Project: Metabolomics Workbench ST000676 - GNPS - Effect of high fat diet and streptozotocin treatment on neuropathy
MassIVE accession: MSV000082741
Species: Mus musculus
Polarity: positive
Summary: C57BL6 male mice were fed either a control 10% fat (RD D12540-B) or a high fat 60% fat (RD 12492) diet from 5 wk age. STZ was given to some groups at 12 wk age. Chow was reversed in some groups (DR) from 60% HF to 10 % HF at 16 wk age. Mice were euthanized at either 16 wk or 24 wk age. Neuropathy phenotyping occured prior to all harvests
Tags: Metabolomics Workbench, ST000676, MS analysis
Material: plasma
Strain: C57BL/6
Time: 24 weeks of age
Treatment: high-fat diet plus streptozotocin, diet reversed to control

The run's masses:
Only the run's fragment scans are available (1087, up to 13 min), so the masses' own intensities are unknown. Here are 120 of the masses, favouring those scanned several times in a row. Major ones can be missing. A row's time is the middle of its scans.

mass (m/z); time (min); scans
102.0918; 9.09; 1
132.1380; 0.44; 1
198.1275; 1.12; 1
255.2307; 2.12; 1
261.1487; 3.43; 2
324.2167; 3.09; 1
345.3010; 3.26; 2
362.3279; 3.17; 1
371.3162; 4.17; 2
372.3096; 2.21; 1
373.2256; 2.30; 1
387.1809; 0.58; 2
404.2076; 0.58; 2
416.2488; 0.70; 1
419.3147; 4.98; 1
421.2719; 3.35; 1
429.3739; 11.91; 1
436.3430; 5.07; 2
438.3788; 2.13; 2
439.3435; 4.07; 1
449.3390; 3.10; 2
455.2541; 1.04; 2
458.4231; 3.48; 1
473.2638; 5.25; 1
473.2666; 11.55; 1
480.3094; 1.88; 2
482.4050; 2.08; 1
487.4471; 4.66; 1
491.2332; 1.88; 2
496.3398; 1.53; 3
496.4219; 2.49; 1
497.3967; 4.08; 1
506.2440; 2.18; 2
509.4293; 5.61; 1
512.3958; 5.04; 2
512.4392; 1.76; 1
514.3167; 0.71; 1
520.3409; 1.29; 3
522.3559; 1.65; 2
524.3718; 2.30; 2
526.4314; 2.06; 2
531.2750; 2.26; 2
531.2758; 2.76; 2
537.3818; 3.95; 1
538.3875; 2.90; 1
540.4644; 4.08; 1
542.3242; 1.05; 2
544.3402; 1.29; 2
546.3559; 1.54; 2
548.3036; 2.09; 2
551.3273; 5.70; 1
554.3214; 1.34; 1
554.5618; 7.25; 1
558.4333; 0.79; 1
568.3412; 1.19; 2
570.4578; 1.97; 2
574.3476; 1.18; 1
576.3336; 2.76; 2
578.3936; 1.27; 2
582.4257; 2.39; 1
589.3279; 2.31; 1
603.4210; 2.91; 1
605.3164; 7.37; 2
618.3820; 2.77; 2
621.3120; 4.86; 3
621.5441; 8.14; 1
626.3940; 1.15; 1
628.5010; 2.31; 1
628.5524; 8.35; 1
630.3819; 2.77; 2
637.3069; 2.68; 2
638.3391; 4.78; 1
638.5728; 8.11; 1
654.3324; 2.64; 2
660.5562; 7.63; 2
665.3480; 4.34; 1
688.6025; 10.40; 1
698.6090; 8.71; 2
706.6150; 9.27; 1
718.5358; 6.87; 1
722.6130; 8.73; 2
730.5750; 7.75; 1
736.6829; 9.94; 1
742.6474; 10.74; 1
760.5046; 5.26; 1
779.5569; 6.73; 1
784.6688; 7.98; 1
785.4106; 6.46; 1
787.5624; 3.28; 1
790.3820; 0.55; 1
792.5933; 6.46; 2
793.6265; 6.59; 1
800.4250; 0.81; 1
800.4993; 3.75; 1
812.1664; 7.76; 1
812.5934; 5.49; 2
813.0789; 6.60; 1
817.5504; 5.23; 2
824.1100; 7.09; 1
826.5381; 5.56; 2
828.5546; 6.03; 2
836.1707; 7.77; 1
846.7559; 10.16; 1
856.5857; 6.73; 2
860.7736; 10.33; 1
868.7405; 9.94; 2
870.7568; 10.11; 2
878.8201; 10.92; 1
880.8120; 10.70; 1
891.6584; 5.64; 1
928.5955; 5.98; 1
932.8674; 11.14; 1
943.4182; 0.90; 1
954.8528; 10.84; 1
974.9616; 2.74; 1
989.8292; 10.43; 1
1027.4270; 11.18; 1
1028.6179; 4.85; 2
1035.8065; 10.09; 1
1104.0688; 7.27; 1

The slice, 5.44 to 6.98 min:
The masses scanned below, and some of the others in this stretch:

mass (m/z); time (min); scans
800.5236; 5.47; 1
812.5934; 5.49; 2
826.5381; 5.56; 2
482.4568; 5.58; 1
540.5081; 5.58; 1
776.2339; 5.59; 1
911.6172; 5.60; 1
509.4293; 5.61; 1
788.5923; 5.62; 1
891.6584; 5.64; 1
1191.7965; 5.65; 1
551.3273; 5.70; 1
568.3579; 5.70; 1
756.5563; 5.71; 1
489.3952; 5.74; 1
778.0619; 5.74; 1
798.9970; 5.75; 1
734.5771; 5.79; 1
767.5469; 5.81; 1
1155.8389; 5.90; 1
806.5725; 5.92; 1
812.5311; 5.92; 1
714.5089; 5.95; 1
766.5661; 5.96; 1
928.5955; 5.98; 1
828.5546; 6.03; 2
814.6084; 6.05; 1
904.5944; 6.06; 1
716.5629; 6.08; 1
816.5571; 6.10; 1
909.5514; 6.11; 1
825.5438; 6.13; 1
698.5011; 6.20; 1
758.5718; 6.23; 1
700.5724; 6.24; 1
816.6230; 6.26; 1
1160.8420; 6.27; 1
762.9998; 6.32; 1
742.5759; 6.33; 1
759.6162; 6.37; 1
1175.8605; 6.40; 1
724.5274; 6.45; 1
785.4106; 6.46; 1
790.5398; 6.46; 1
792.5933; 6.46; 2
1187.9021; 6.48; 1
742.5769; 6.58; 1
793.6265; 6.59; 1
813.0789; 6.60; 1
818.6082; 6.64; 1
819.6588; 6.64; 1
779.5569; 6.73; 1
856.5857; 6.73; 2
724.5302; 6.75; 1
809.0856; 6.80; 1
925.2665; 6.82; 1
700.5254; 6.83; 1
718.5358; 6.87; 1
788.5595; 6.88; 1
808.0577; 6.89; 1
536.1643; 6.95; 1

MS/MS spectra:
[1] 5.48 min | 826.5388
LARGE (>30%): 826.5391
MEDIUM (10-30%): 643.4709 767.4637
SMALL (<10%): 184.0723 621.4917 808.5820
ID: Likely formula C46H78NO8P ([M+Na]+, ion C46H78NNaO8P+). Confidence 0.99. Likely class: Glycerophospholipids.
Assigned peaks: 826.5391 = C46H78NNaO8P+ (precursor) | 767.4637 = C43H69NaO8P+ (C3H9N lost)

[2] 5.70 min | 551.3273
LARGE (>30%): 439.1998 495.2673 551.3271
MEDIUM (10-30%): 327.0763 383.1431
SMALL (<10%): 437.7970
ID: [M+H]+ of C34H47O4P; best candidate, uncertain: bis(2,4-ditert-butylphenyl) phenyl phosphate, CC(C)(C)c1ccc(OP(=O)(Oc2ccccc2)Oc2ccc(C(C)(C)C)cc2C(C)(C)C)c(C(C)(C)C)c1. Confidence 0.55. Likely class: Organic phosphoric acids and derivatives.
Possible structures for C34H47O4P [M+H]+ (probability): bis(2,4-ditert-butylphenyl) phenyl phosphate, CC(C)(C)c1ccc(OP(=O)(Oc2ccccc2)Oc2ccc(C(C)(C)C)cc2C(C)(C)C)c(C(C)(C)C)c1, p=0.55 | none of these, p=0.45
Assigned peaks: 551.3271 = C34H48O4P+ (precursor) | 495.2673 = C30H40O4P+ (C4H8 lost) | 439.1998 = C26H32O4P+ | 327.0763 = C18H16O4P+

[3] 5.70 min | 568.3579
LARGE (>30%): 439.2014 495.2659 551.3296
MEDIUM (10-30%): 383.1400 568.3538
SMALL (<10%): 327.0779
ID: Appears at about the same time as scan 2, and the two masses fit one molecule, C34H47O4P, as [M+H]+ there and [M+NH4]+ here. The ion is then C34H51NO4P+.
Possible structures for C34H47O4P [M+NH4]+ (probability): bis(2,4-ditert-butylphenyl) phenyl phosphate, CC(C)(C)c1ccc(OP(=O)(Oc2ccccc2)Oc2ccc(C(C)(C)C)cc2C(C)(C)C)c(C(C)(C)C)c1, p=0.22 | CC(C)(C)c1ccc(OP(=O)(Oc2ccc(C(C)(C)C)cc2)Oc2ccc(C(C)(C)C)cc2C(C)(C)C)cc1 (in silico), p=0.12 | none of these, p=0.66
Assigned peaks: 568.3538 = C34H51NO4P+ (precursor) | 551.3296 = C34H48O4P+ (NH3 lost) | 495.2659 = C30H40O4P+ (C4H11N lost) | 439.2014 = C26H32O4P+ | 383.1400 = C22H24O4P+ | 327.0779 = C18H16O4P+

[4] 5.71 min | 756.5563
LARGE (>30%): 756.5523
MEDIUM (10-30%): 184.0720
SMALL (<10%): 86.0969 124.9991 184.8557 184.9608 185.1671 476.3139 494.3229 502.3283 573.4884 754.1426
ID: phosphatidylcholine; PC 34:3; C42H78NO8P; [M+H]+. Sum composition; the individual chains are not resolved.
Assigned peaks: 756.5523 = C42H79NO8P+ (precursor) | 494.3229 = C24H49NO7P+ | 184.0720 = C5H15NO4P+ | 124.9991 = C2H6O4P+

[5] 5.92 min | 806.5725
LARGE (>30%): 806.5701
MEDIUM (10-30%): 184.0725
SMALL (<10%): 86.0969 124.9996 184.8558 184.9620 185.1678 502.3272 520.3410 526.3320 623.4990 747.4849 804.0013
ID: Lipid: PC 38:6 (C46H80NO8P, [M+H]+).
Assigned peaks: 806.5701 = C46H81NO8P+ (precursor) | 520.3410 = C26H51NO7P+ | 184.0725 = C5H15NO4P+ | 124.9996 = C2H6O4P+

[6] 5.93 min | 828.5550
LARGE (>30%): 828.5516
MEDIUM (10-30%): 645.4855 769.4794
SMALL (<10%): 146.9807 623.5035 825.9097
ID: Likely formula C46H80NO8P ([M+Na]+, ion C46H80NNaO8P+). Confidence 0.92. Likely class: Glycerophospholipids.
Assigned peaks: 828.5516 = C46H80NNaO8P+ (precursor) | 769.4794 = C43H71NaO8P+ (C3H9N lost)

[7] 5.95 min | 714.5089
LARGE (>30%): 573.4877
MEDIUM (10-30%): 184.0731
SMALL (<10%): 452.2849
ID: Tentative composition C39H73NO8P+. Confidence 0.85. Likely class: Glycerophospholipids.
Assigned peaks: 573.4877 = C37H65O4+ | 184.0731 = C5H15NO4P+

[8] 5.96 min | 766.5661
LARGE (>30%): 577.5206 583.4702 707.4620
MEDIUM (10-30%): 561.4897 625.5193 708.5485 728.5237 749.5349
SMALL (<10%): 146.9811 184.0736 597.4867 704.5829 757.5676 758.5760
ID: Tentative composition C40H81NO10P+. This scan alone may not settle the call. Confidence 0.59.
Assigned peaks: 749.5349 = C40H78O10P+ (NH3 lost) | 708.5485 = C38H79NO8P+ (C2H2O2 lost) | 577.5206 = C37H69O4+ | 184.0736 = C5H15NO4P+

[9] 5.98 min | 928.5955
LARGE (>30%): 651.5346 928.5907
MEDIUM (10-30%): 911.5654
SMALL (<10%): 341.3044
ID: A weak lead: PI 40:6, C49H83O13P, [M+NH4]+. Confidence 0.58.
Assigned peaks: 928.5907 = C49H87NO13P+ (precursor) | 911.5654 = C49H84O13P+ (NH3 lost)

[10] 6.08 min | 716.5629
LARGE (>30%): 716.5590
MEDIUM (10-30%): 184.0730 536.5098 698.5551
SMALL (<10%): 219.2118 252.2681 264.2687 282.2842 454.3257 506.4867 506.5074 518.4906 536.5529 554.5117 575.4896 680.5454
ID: Tentative composition C40H79NO7P+. Confidence 0.60.
Assigned peaks: 716.5590 = C40H79NO7P+ (precursor) | 554.5117 = C34H68NO4+ | 518.4906 = C34H64NO2+ | 264.2687 = C18H34N+ | 252.2681 = C17H34N+ | 184.0730 = C5H15NO4P+

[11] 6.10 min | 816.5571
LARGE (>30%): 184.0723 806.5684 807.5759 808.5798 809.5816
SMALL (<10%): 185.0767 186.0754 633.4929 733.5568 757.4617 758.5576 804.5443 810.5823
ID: Tentative composition C45H80NNaO8P+. This scan alone may not settle the call. Some main peaks are unassigned, so the spectrum may be mixed.

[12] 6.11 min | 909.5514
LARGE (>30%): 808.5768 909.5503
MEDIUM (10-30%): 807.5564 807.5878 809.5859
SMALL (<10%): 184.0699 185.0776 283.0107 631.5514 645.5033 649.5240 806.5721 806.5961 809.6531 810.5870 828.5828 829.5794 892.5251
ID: Tentative composition C47H83NaO13P+. This scan alone may not settle the call.

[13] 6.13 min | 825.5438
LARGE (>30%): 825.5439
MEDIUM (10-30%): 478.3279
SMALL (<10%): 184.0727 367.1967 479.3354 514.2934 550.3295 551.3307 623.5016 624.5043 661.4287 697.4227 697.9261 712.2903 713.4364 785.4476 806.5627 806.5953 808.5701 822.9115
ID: Tentative composition C44H78N2O10P+. This scan alone may not settle the call. Confidence 0.70.
Assigned peaks: 825.5439 = C44H78N2O10P+ (precursor) | 713.4364 = C38H66O10P+ | 550.3295 = C30H49NO6P+ | 514.2934 = C26H45NO7P+ | 478.3279 = C24H49NO6P+ | 184.0727 = C5H15NO4P+

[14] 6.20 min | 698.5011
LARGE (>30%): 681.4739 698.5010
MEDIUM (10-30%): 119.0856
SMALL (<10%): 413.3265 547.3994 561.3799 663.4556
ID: Tentative composition C42H68NO7+. Confidence 0.58.
Possible structures for C42H64O7 [M+NH4]+ (probability): CCCCCCCCCCCCCCCCCC(=O)OCC(O)C1OC(c2ccc(C)c(C)c2)OC2COC(c3ccc(C)c(C)c3)OC21, p=0.14 | none of these, p=0.86
Assigned peaks: 698.5010 = C42H68NO7+ (precursor) | 681.4739 = C42H65O7+ (NH3 lost) | 547.3994 = C33H55O6+ | 119.0856 = C9H11+

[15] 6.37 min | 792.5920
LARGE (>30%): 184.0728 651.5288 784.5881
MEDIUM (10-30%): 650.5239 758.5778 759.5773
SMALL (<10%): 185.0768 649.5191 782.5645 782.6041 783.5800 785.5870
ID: Likely formula C46H82NO7P ([M+H]+, ion C46H83NO7P+). Confidence 0.74. Likely class: Glycerophospholipids.
Assigned peaks: 650.5239 = C39H73NO4P+ | 184.0728 = C5H15NO4P+

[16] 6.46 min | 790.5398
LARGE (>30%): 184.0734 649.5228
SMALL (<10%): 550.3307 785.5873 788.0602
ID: Tentative composition C45H77NO8P+. Confidence 0.83.
Assigned peaks: 649.5228 = C43H69O4+ | 184.0734 = C5H15NO4P+

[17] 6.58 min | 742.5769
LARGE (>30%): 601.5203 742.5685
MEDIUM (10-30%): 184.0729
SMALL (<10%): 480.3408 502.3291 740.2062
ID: Likely formula C42H80NO7P ([M+H]+, ion C42H81NO7P+). Confidence 0.90. Likely class: Glycerophospholipids.
Assigned peaks: 742.5685 = C42H81NO7P+ (precursor) | 601.5203 = C39H69O4+ | 184.0729 = C5H15NO4P+

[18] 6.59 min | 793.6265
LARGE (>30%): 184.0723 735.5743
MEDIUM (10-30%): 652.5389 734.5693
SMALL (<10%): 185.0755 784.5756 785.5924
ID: A weak lead: SM 41:5;O2, C46H85N2O6P, [M+H]+. Confidence 0.65.
Assigned peaks: 735.5743 = C43H80N2O5P+ (C3H6O lost) | 652.5389 = C39H75NO4P+ | 184.0723 = C5H15NO4P+

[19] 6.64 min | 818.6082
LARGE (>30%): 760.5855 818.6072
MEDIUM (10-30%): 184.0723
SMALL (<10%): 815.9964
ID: Tentative composition C48H85NO7P+. This scan alone may not settle the call.

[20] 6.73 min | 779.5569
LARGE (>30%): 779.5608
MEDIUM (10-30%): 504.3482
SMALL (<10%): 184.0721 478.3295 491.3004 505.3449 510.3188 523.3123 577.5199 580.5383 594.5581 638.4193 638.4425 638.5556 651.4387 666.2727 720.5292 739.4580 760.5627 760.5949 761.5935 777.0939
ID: Tentative composition C43H81NaO8P+. This ion alone may not settle the call.

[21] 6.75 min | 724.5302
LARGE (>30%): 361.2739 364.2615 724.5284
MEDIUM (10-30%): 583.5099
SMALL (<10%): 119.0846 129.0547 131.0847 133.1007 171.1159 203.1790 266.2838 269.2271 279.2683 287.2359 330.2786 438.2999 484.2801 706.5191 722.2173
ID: A weak lead: PE O-36:5, C41H74NO7P, [M+H]+. Confidence 0.59.
Assigned peaks: 724.5284 = C41H75NO7P+ (precursor) | 706.5191 = C41H73NO6P+ (H2O lost) | 583.5099 = C39H67O3+ | 484.2801 = C25H43NO6P+ | 361.2739 = C23H37O3+ | 279.2683 = C19H35O+ | 266.2838 = C18H36N+ | 203.1790 = C15H23+

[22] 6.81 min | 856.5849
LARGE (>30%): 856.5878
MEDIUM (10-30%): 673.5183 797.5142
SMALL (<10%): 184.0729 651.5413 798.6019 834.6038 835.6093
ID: Tentative composition C48H84NNaO8P+.

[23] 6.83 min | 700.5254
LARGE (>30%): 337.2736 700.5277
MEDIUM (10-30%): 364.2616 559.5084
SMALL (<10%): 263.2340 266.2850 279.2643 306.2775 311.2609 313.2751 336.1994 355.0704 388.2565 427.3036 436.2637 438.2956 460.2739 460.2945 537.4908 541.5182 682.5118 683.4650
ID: A weak lead: PE O-34:3, C39H74NO7P, [M+H]+. Confidence 0.57.
Assigned peaks: 700.5277 = C39H75NO7P+ (precursor) | 682.5118 = C39H73NO6P+ (H2O lost) | 559.5084 = C37H67O3+ | 337.2736 = C21H37O3+

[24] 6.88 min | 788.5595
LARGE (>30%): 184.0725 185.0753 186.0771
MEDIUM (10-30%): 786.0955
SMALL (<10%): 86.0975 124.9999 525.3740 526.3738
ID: Lipid: PC O-38:8 (C46H78NO7P, [M+H]+).
Assigned peaks: 184.0725 = C5H15NO4P+ | 124.9999 = C2H6O4P+

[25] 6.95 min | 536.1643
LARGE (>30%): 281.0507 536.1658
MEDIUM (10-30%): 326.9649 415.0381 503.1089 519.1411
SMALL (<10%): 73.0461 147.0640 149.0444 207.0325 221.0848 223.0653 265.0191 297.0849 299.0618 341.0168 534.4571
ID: Reads as siloxane background ion. Confidence 0.95.

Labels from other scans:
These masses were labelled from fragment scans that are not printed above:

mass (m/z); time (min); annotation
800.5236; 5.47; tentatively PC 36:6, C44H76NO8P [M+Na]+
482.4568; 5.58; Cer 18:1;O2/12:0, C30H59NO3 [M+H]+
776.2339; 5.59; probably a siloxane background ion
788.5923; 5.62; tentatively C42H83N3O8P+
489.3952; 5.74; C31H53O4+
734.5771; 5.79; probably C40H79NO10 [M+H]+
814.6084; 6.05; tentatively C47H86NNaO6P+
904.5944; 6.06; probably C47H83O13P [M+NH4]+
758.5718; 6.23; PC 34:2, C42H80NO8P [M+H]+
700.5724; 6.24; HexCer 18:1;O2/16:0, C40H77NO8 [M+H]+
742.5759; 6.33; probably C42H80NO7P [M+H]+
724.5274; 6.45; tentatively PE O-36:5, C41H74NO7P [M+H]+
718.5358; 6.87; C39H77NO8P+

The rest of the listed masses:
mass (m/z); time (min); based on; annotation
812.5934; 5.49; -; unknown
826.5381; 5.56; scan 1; probably C46H78NO8P [M+Na]+
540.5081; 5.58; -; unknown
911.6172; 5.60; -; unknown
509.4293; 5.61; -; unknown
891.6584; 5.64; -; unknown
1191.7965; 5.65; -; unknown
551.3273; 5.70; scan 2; tentatively bis(2,4-ditert-butylphenyl) phenyl phosphate, C34H47O4P [M+H]+, usually a lab contaminant
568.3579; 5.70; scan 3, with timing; probably [M+NH4]+ of the molecule that gives 551.3273 (tentatively bis(2,4-ditert-butylphenyl) phenyl phosphate), usually a lab contaminant
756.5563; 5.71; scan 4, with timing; PC 34:3, C42H78NO8P [M+H]+, though it may just be [M+Na]+ of the molecule that gives 734.5771 (C40H79NO10)
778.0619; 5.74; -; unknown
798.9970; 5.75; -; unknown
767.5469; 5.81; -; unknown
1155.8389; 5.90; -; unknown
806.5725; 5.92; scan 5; PC 38:6, C46H80NO8P [M+H]+
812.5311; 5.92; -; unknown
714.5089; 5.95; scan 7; tentatively C39H73NO8P+
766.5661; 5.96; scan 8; tentatively C40H81NO10P+
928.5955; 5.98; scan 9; tentatively PI 40:6, C49H83O13P [M+NH4]+
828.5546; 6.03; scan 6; probably C46H80NO8P [M+Na]+
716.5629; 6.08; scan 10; tentatively C40H79NO7P+
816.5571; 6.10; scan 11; tentatively C45H80NNaO8P+ (the spectrum may be mixed)
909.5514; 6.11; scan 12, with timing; probably [M+Na]+ of the molecule that gives 904.5944 (C47H83O13P)
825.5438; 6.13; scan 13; tentatively C44H78N2O10P+
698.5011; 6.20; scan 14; tentatively C42H68NO7+
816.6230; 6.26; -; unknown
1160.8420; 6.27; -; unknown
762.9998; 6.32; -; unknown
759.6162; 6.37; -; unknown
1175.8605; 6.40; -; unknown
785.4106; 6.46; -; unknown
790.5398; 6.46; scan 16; tentatively C45H77NO8P+
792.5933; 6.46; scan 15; probably C46H82NO7P [M+H]+
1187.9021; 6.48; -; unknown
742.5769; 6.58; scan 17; probably C42H80NO7P [M+H]+
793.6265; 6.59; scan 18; tentatively SM 41:5;O2, C46H85N2O6P [M+H]+
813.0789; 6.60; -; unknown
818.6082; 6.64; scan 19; tentatively C48H85NO7P+
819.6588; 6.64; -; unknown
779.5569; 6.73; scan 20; tentatively C43H81NaO8P+
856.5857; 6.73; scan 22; tentatively C48H84NNaO8P+
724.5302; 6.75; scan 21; tentatively PE O-36:5, C41H74NO7P [M+H]+
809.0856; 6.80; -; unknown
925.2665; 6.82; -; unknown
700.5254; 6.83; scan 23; tentatively PE O-34:3, C39H74NO7P [M+H]+
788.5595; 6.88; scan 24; PC O-38:8, C46H78NO7P [M+H]+
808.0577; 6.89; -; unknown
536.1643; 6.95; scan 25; probably a siloxane background ion

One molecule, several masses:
- At 5.70 min, 2 masses probably come from one molecule, tentatively bis(2,4-ditert-butylphenyl) phenyl phosphate (C34H47O4P), usually a lab contaminant: 551.3273 [M+H]+ and 568.3579 [M+NH4]+.
- At 6.06 min, 2 masses probably come from one molecule, C47H83O13P: 904.5944 [M+NH4]+ and 909.5514 [M+Na]+.